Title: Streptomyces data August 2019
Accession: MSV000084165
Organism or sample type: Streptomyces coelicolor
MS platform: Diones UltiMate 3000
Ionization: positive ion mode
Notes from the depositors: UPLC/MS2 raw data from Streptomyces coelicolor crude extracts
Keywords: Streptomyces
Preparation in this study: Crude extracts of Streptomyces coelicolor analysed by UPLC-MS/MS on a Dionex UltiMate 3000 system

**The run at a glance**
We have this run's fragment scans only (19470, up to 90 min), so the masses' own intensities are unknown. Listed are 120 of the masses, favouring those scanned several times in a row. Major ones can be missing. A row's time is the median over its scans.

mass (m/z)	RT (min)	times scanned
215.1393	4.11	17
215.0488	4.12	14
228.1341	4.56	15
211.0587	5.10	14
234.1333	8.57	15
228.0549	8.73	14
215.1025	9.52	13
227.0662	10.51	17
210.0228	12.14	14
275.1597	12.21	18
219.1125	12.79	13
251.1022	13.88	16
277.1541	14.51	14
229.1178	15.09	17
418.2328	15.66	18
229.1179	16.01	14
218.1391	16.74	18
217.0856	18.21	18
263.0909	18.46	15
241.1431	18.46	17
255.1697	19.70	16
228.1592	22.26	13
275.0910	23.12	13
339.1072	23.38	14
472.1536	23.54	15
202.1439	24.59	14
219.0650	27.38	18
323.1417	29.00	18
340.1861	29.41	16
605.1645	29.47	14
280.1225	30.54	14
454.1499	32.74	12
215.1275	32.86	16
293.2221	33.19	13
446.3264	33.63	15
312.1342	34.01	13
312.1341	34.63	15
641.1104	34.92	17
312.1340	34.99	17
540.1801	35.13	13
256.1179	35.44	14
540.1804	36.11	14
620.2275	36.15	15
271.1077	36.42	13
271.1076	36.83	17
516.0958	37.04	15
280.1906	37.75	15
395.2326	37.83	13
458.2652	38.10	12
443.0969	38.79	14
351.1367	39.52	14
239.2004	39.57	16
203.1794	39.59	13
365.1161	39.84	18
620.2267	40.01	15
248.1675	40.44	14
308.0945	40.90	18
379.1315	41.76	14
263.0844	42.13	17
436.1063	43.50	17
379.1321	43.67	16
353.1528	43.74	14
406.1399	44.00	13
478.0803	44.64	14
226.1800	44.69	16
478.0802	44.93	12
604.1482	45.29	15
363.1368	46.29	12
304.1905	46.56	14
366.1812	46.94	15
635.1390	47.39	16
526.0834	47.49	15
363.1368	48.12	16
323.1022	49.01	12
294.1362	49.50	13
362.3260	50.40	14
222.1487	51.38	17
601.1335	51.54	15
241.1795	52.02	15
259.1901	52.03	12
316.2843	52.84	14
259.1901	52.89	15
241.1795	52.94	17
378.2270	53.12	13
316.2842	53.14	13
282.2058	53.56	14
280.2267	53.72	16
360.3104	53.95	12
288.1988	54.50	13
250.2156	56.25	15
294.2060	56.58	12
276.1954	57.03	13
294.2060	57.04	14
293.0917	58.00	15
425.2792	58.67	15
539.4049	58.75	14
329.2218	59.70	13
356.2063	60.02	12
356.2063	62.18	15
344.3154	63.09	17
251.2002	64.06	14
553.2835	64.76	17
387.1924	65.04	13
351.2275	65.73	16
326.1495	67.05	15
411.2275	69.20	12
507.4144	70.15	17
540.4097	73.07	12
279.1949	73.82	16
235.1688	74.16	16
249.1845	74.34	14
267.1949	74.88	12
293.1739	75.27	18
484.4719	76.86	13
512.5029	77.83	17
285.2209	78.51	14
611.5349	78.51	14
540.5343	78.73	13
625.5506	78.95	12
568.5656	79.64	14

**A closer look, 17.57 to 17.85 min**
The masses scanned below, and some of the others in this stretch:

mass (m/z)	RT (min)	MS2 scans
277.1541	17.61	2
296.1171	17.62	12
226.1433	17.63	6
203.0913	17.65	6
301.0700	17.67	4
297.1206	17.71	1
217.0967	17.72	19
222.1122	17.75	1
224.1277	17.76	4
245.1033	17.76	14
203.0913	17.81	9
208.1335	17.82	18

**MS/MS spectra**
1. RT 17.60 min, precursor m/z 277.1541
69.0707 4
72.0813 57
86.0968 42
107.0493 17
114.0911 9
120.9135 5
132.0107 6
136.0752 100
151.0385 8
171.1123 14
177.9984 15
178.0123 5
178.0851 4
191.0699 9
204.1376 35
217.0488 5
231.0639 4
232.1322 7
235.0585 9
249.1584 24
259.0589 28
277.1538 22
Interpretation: Ion formula C15H21N2O3+; adduct and structure open. Confidence 1.00.
Fragment ions: m/z 72.0813 C4H10N+; m/z 86.0968 C5H12N+; m/z 107.0493 C7H7O+; m/z 114.0911 C6H12NO+; m/z 136.0752 C8H10NO+; m/z 151.0385 C8H7O3+; m/z 171.1123 C8H15N2O2+; m/z 191.0699 C11H11O3+ (loss of C4H10N2); m/z 204.1376 C13H18NO+ (loss of C2H3NO2); m/z 232.1322 C14H18NO2+ (loss of CH3NO); m/z 249.1584 C14H21N2O2+ (loss of CO); m/z 277.1538 C15H21N2O3+ (precursor)

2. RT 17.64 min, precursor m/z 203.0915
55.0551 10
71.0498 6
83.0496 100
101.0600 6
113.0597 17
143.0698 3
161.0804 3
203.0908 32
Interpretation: C9H15O5+; most likely C9H14O5 as [M+H]+. No structure assigned. Confidence 0.74. Likely class: Carboxylic acids and derivatives.
Fragment ions: m/z 55.0551 C4H7+; m/z 71.0498 C4H7O+; m/z 83.0496 C5H7O+; m/z 101.0600 C5H9O2+; m/z 113.0597 C6H9O2+ (loss of C3H6O3); m/z 203.0908 C9H15O5+ (precursor)
Structure candidates, most likely first: CC(=O)OCC12COC(C)(OC1)OC2 as [M+H]+: 0.14; [3-(acetyloxymethyl)oxetan-3-yl]methyl acetate, CC(=O)OCC1(COC(C)=O)COC1 as [M+H]+: 0.14; CC(=O)OCC(CO)(CO)COC(C)=O as [M+H-H2O]+: 0.10; not listed: 0.62

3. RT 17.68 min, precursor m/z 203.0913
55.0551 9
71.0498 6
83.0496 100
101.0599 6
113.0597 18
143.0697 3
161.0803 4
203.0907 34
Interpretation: C9H15O5+; most likely C9H14O5 as [M+H]+. No structure assigned. Confidence 0.74. Likely class: Carboxylic acids and derivatives.
Fragment ions: m/z 55.0551 C4H7+; m/z 71.0498 C4H7O+; m/z 83.0496 C5H7O+; m/z 101.0599 C5H9O2+; m/z 113.0597 C6H9O2+ (loss of C3H6O3); m/z 161.0803 C7H13O4+ (loss of C2H2O); m/z 203.0907 C9H15O5+ (precursor)
Structure candidates, most likely first: CC(=O)OCC12COC(C)(OC1)OC2 as [M+H]+: 0.14; [3-(acetyloxymethyl)oxetan-3-yl]methyl acetate, CC(=O)OCC1(COC(C)=O)COC1 as [M+H]+: 0.14; CC(=O)OCC(CO)(CO)COC(C)=O as [M+H-H2O]+: 0.10; not listed: 0.62

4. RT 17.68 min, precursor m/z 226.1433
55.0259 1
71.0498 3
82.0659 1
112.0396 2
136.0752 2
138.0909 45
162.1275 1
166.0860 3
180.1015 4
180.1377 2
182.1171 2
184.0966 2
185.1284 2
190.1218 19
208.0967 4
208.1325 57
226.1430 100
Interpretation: C12H20NO3+; most likely C12H19NO3 as [M+H]+. No structure assigned. Confidence 0.96.
Fragment ions: m/z 71.0498 C4H7O+; m/z 136.0752 C8H10NO+ (loss of C4H10O2); m/z 138.0909 C8H12NO+ (loss of C4H8O2); m/z 166.0860 C9H12NO2+ (loss of C3H8O); m/z 180.1015 C10H14NO2+ (loss of C2H6O); m/z 190.1218 C12H16NO+ (loss of 2 H2O); m/z 208.1325 C12H18NO2+ (loss of H2O); m/z 226.1430 C12H20NO3+ (precursor)

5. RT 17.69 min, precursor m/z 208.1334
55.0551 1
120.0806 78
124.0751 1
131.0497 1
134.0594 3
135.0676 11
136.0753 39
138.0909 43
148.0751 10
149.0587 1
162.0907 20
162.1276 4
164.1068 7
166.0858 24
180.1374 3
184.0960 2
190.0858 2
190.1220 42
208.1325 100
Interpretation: Ion formula C12H18NO2+; adduct and structure open. Confidence 1.00.
Fragment ions: m/z 120.0806 C8H10N+ (loss of C4H8O2); m/z 135.0676 C8H9NO+•; m/z 136.0753 C8H10NO+ (loss of C4H8O); m/z 138.0909 C8H12NO+ (loss of C4H6O); m/z 148.0751 C9H10NO+ (loss of C3H8O); m/z 162.0907 C10H12NO+ (loss of C2H6O); m/z 162.1276 C11H16N+ (loss of CH2O2); m/z 164.1068 C10H14NO+ (loss of C2H4O); m/z 166.0858 C9H12NO2+ (loss of C3H6); m/z 180.1374 C11H18NO+ (loss of CO); m/z 190.1220 C12H16NO+ (loss of H2O); m/z 208.1325 C12H18NO2+ (precursor)

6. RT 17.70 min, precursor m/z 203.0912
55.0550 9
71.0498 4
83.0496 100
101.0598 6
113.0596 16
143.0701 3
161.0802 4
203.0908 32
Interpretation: C9H15O5+; most likely C9H14O5 as [M+H]+. No structure assigned. Confidence 0.74.
Fragment ions: m/z 55.0550 C4H7+; m/z 71.0498 C4H7O+; m/z 83.0496 C5H7O+; m/z 101.0598 C5H9O2+; m/z 113.0596 C6H9O2+ (loss of C3H6O3); m/z 203.0908 C9H15O5+ (precursor)
Structure candidates, most likely first: CC(=O)OCC12COC(C)(OC1)OC2 as [M+H]+: 0.14; [3-(acetyloxymethyl)oxetan-3-yl]methyl acetate, CC(=O)OCC1(COC(C)=O)COC1 as [M+H]+: 0.14; CC(=O)OCC(CO)(CO)COC(C)=O as [M+H-H2O]+: 0.10; not listed: 0.62

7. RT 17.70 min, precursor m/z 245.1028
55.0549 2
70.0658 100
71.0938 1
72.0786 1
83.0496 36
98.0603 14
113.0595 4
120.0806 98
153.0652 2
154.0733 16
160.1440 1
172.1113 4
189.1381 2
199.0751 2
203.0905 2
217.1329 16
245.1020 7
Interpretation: Level 4: C12H12N4O2 | [M+H]+.
Fragment ions: m/z 70.0658 C4H8N+; m/z 83.0496 C5H7O+; m/z 98.0603 C5H8NO+; m/z 113.0595 C6H9O2+; m/z 120.0806 C8H10N+; m/z 154.0733 C7H10N2O2+•; m/z 245.1020 C12H13N4O2+ (precursor)

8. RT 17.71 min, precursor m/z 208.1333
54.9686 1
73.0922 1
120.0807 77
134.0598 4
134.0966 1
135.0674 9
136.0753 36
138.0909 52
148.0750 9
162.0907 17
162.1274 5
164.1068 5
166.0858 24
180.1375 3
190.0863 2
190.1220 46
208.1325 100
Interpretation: Ion formula C12H18NO2+; adduct and structure open. Confidence 1.00.
Fragment ions: m/z 120.0807 C8H10N+ (loss of C4H8O2); m/z 134.0598 C8H8NO+ (loss of C4H10O); m/z 135.0674 C8H9NO+•; m/z 136.0753 C8H10NO+ (loss of C4H8O); m/z 138.0909 C8H12NO+ (loss of C4H6O); m/z 148.0750 C9H10NO+ (loss of C3H8O); m/z 162.0907 C10H12NO+ (loss of C2H6O); m/z 162.1274 C11H16N+ (loss of CH2O2); m/z 164.1068 C10H14NO+ (loss of C2H4O); m/z 166.0858 C9H12NO2+ (loss of C3H6); m/z 190.1220 C12H16NO+ (loss of H2O); m/z 208.1325 C12H18NO2+ (precursor)

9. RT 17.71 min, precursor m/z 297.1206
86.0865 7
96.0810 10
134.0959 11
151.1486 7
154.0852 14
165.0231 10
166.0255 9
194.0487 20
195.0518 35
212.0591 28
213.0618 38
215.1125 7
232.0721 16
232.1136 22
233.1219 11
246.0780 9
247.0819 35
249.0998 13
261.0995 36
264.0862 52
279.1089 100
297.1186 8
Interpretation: Formula candidates: C15H18N2NaO3+, score 0.20. Mass differences fit H2O to 279.1089, 2 H2O to 261.0995. Low-mass fragments fit 134.0959 C9H12N+, 96.0810 C6H10N+.

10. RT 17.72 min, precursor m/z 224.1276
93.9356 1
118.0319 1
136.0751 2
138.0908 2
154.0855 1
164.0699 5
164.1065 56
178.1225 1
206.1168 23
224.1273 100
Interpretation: Ion formula C12H18NO3+; adduct and structure open. Confidence 1.00.
Fragment ions: m/z 136.0751 C8H10NO+ (loss of C4H8O2); m/z 164.0699 C9H10NO2+ (loss of C3H8O); m/z 164.1065 C10H14NO+ (loss of C2H4O2); m/z 206.1168 C12H16NO2+ (loss of H2O); m/z 224.1273 C12H18NO3+ (precursor)

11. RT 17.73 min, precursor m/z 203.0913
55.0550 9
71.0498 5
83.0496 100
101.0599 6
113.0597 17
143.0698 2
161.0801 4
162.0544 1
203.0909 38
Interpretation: C9H15O5+; most likely C9H14O5 as [M+H]+. No structure assigned. Confidence 0.74. Likely class: Carboxylic acids and derivatives.
Fragment ions: m/z 55.0550 C4H7+; m/z 71.0498 C4H7O+; m/z 83.0496 C5H7O+; m/z 101.0599 C5H9O2+; m/z 113.0597 C6H9O2+ (loss of C3H6O3); m/z 203.0909 C9H15O5+ (precursor)
Structure candidates, most likely first: CC(=O)OCC12COC(C)(OC1)OC2 as [M+H]+: 0.14; [3-(acetyloxymethyl)oxetan-3-yl]methyl acetate, CC(=O)OCC1(COC(C)=O)COC1 as [M+H]+: 0.14; CC(=O)OCC(CO)(CO)COC(C)=O as [M+H-H2O]+: 0.10; not listed: 0.62

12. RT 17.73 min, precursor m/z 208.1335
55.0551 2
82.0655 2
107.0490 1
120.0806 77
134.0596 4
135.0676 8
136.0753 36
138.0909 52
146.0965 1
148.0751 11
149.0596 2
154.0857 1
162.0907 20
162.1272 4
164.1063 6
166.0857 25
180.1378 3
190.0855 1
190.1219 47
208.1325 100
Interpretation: Ion formula C12H18NO2+; adduct and structure open. Confidence 1.00.
Fragment ions: m/z 120.0806 C8H10N+ (loss of C4H8O2); m/z 134.0596 C8H8NO+ (loss of C4H10O); m/z 136.0753 C8H10NO+ (loss of C4H8O); m/z 138.0909 C8H12NO+ (loss of C4H6O); m/z 148.0751 C9H10NO+ (loss of C3H8O); m/z 162.0907 C10H12NO+ (loss of C2H6O); m/z 162.1272 C11H16N+ (loss of CH2O2); m/z 164.1063 C10H14NO+ (loss of C2H4O); m/z 166.0857 C9H12NO2+ (loss of C3H6); m/z 190.1219 C12H16NO+ (loss of H2O); m/z 208.1325 C12H18NO2+ (precursor)

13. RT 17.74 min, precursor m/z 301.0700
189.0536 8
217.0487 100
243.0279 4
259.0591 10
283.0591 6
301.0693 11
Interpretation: Ion formula C16H13O6+; adduct and structure open. Confidence 1.00.
Fragment ions: m/z 189.0536 C11H9O3+; m/z 217.0487 C12H9O4+ (loss of C4H4O2); m/z 259.0591 C14H11O5+ (loss of C2H2O); m/z 283.0591 C16H11O5+ (loss of H2O); m/z 301.0693 C16H13O6+ (precursor)

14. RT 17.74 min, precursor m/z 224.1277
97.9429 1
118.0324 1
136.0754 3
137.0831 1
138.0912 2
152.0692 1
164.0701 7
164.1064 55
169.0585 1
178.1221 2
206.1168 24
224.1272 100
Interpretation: Ion formula C12H18NO3+; adduct and structure open. Confidence 1.00.
Fragment ions: m/z 136.0754 C8H10NO+ (loss of C4H8O2); m/z 164.0701 C9H10NO2+ (loss of C3H8O); m/z 164.1064 C10H14NO+ (loss of C2H4O2); m/z 206.1168 C12H16NO2+ (loss of H2O); m/z 224.1272 C12H18NO3+ (precursor)

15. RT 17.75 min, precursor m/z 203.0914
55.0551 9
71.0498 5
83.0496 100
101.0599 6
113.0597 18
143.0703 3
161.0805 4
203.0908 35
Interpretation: Ion formula C9H15O5+; adduct and structure open. Confidence 1.00. Likely class: Carboxylic acids and derivatives.
Fragment ions: m/z 55.0551 C4H7+; m/z 71.0498 C4H7O+; m/z 83.0496 C5H7O+; m/z 101.0599 C5H9O2+; m/z 113.0597 C6H9O2+ (loss of C3H6O3); m/z 161.0805 C7H13O4+ (loss of C2H2O); m/z 203.0908 C9H15O5+ (precursor)

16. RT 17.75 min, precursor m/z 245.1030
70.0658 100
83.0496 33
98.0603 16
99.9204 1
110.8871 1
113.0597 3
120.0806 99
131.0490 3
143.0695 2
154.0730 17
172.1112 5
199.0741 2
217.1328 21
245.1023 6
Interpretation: C12H13N4O2+ fits the precursor's mass; [M+H]+ of C12H12N4O2. Structure not assigned.
Fragment ions: m/z 70.0658 C4H8N+; m/z 83.0496 C5H7O+; m/z 98.0603 C5H8NO+; m/z 120.0806 C8H10N+; m/z 154.0730 C7H10N2O2+•; m/z 245.1023 C12H13N4O2+ (precursor)

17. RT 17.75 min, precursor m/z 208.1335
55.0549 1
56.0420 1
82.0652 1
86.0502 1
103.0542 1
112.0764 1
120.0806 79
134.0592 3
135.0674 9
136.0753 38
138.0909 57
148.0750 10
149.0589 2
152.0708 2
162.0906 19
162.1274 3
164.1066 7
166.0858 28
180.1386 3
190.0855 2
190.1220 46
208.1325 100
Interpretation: Ion formula C12H18NO2+; adduct and structure open. Confidence 1.00.
Fragment ions: m/z 120.0806 C8H10N+ (loss of C4H8O2); m/z 135.0674 C8H9NO+•; m/z 136.0753 C8H10NO+ (loss of C4H8O); m/z 138.0909 C8H12NO+ (loss of C4H6O); m/z 148.0750 C9H10NO+ (loss of C3H8O); m/z 162.0906 C10H12NO+ (loss of C2H6O); m/z 162.1274 C11H16N+ (loss of CH2O2); m/z 164.1066 C10H14NO+ (loss of C2H4O); m/z 166.0858 C9H12NO2+ (loss of C3H6); m/z 190.1220 C12H16NO+ (loss of H2O); m/z 208.1325 C12H18NO2+ (precursor)

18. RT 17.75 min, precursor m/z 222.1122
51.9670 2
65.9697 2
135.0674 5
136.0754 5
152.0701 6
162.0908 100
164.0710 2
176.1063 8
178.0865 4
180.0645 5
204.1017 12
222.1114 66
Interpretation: C12H16NO3+; most likely C12H15NO3 as [M+H]+. No structure assigned. Confidence 0.97.
Fragment ions: m/z 136.0754 C8H10NO+ (loss of C4H6O2); m/z 152.0701 C8H10NO2+ (loss of C4H6O); m/z 162.0908 C10H12NO+ (loss of C2H4O2); m/z 176.1063 C11H14NO+ (loss of CH2O2); m/z 180.0645 C9H10NO3+ (loss of C3H6); m/z 204.1017 C12H14NO2+ (loss of H2O); m/z 222.1114 C12H16NO3+ (precursor)

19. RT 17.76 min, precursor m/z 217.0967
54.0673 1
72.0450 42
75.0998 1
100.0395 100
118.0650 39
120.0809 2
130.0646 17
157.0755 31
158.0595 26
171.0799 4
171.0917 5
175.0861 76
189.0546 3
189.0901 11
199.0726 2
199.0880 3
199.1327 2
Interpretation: Ion formula C12H13N2O2+; adduct and structure open. Confidence 1.00. Likely class: Indoles and derivatives.
Fragment ions: m/z 72.0450 C3H6NO+; m/z 100.0395 C4H6NO2+; m/z 118.0650 C8H8N+ (loss of C4H5NO2); m/z 130.0646 C9H8N+ (loss of C3H5NO2); m/z 157.0755 C10H9N2+ (loss of C2H4O2); m/z 158.0595 C10H8NO+ (loss of C2H5NO); m/z 171.0917 C11H11N2+ (loss of CH2O2); m/z 175.0861 C10H11N2O+ (loss of C2H2O)

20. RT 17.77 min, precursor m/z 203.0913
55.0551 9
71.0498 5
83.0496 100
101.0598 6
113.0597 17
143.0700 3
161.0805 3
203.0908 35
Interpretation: Ion formula C9H15O5+; adduct and structure open. Confidence 1.00. Likely class: Carboxylic acids and derivatives.
Fragment ions: m/z 55.0551 C4H7+; m/z 71.0498 C4H7O+; m/z 83.0496 C5H7O+; m/z 101.0598 C5H9O2+; m/z 113.0597 C6H9O2+ (loss of C3H6O3); m/z 203.0908 C9H15O5+ (precursor)

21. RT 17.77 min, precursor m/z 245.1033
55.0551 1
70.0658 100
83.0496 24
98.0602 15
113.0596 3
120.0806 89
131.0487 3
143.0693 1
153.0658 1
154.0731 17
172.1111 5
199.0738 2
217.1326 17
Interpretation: Formula only (level 4): C12H12N4O2, [M+H]+.
Fragment ions: m/z 70.0658 C4H8N+; m/z 83.0496 C5H7O+; m/z 98.0602 C5H8NO+; m/z 120.0806 C8H10N+; m/z 154.0731 C7H10N2O2+•

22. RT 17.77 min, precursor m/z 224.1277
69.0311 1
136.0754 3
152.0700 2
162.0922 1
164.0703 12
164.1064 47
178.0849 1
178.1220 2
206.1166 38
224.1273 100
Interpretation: Ion formula C12H18NO3+; adduct and structure open. Confidence 1.00.
Fragment ions: m/z 136.0754 C8H10NO+ (loss of C4H8O2); m/z 164.0703 C9H10NO2+ (loss of C3H8O); m/z 164.1064 C10H14NO+ (loss of C2H4O2); m/z 178.1220 C11H16NO+ (loss of CH2O2); m/z 206.1166 C12H16NO2+ (loss of H2O); m/z 224.1273 C12H18NO3+ (precursor)

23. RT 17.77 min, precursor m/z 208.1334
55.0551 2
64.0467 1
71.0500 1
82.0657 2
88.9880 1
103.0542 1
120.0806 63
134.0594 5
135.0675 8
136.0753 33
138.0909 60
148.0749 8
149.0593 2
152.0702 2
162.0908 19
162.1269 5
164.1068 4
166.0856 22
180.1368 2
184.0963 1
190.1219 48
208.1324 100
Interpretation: Ion formula C12H18NO2+; adduct and structure open. Confidence 1.00.
Fragment ions: m/z 120.0806 C8H10N+ (loss of C4H8O2); m/z 134.0594 C8H8NO+ (loss of C4H10O); m/z 135.0675 C8H9NO+•; m/z 136.0753 C8H10NO+ (loss of C4H8O); m/z 138.0909 C8H12NO+ (loss of C4H6O); m/z 148.0749 C9H10NO+ (loss of C3H8O); m/z 162.0908 C10H12NO+ (loss of C2H6O); m/z 162.1269 C11H16N+ (loss of CH2O2); m/z 164.1068 C10H14NO+ (loss of C2H4O); m/z 166.0856 C9H12NO2+ (loss of C3H6); m/z 190.1219 C12H16NO+ (loss of H2O); m/z 208.1324 C12H18NO2+ (precursor)

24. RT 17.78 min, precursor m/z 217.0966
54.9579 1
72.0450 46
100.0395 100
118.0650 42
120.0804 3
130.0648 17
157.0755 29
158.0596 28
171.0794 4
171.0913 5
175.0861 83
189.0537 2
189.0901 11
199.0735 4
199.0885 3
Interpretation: Ion formula C12H13N2O2+; adduct and structure open. Confidence 1.00. Likely class: Indoles and derivatives.
Fragment ions: m/z 72.0450 C3H6NO+; m/z 100.0395 C4H6NO2+; m/z 118.0650 C8H8N+ (loss of C4H5NO2); m/z 130.0648 C9H8N+ (loss of C3H5NO2); m/z 157.0755 C10H9N2+ (loss of C2H4O2); m/z 158.0596 C10H8NO+ (loss of C2H5NO); m/z 171.0913 C11H11N2+ (loss of CH2O2); m/z 175.0861 C10H11N2O+ (loss of C2H2O)

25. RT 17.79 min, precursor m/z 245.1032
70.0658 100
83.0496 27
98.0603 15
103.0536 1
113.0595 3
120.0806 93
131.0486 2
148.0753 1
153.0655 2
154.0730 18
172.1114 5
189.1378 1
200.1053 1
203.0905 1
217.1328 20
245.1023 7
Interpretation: Formula only (level 4): C12H12N4O2, [M+H]+.
Fragment ions: m/z 70.0658 C4H8N+; m/z 83.0496 C5H7O+; m/z 98.0603 C5H8NO+; m/z 120.0806 C8H10N+; m/z 154.0730 C7H10N2O2+•; m/z 245.1023 C12H13N4O2+ (precursor)

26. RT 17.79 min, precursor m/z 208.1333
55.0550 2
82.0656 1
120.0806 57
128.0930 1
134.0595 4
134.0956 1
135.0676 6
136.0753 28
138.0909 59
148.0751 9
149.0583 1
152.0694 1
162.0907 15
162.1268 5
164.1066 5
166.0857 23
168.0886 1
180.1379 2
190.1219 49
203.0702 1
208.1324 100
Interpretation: Ion formula C12H18NO2+; adduct and structure open. Confidence 1.00.
Fragment ions: m/z 120.0806 C8H10N+ (loss of C4H8O2); m/z 134.0595 C8H8NO+ (loss of C4H10O); m/z 135.0676 C8H9NO+•; m/z 136.0753 C8H10NO+ (loss of C4H8O); m/z 138.0909 C8H12NO+ (loss of C4H6O); m/z 148.0751 C9H10NO+ (loss of C3H8O); m/z 162.0907 C10H12NO+ (loss of C2H6O); m/z 162.1268 C11H16N+ (loss of CH2O2); m/z 164.1066 C10H14NO+ (loss of C2H4O); m/z 166.0857 C9H12NO2+ (loss of C3H6); m/z 190.1219 C12H16NO+ (loss of H2O); m/z 208.1324 C12H18NO2+ (precursor)

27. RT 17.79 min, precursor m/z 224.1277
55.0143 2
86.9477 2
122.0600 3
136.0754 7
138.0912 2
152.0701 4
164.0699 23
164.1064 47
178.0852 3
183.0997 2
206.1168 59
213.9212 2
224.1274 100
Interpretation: Ion formula C12H18NO3+; adduct and structure open. Confidence 1.00.
Fragment ions: m/z 122.0600 C7H8NO+; m/z 136.0754 C8H10NO+ (loss of C4H8O2); m/z 138.0912 C8H12NO+ (loss of C4H6O2); m/z 152.0701 C8H10NO2+ (loss of C4H8O); m/z 164.0699 C9H10NO2+ (loss of C3H8O); m/z 164.1064 C10H14NO+ (loss of C2H4O2); m/z 178.0852 C10H12NO2+ (loss of C2H6O); m/z 206.1168 C12H16NO2+ (loss of H2O); m/z 224.1274 C12H18NO3+ (precursor)

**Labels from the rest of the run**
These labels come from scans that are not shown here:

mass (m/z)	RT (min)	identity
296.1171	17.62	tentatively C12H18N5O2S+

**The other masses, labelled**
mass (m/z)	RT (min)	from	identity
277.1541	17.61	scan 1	C15H21N2O3+
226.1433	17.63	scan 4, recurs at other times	probably C12H19NO3 [M+H]+ (perhaps background, or a peak's tail)
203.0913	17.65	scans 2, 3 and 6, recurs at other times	probably C9H14O5 [M+H]+ (perhaps background, or a peak's tail)
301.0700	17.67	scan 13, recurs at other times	C16H13O6+ (perhaps background, or a peak's tail)
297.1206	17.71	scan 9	no label
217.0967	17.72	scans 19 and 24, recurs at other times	C12H13N2O2+ (perhaps background, or a peak's tail)
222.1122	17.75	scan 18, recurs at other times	probably C12H15NO3 [M+H]+ (perhaps background, or a peak's tail)
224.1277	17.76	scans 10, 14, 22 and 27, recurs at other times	C12H18NO3+ (perhaps background, or a peak's tail)
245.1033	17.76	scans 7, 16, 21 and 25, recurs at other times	probably C12H12N4O2 [M+H]+ (perhaps background, or a peak's tail)
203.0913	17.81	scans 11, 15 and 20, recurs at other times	probably C9H14O5 [M+H]+ (perhaps background, or a peak's tail)
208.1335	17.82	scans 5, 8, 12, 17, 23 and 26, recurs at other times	C12H18NO2+ (perhaps background, or a peak's tail)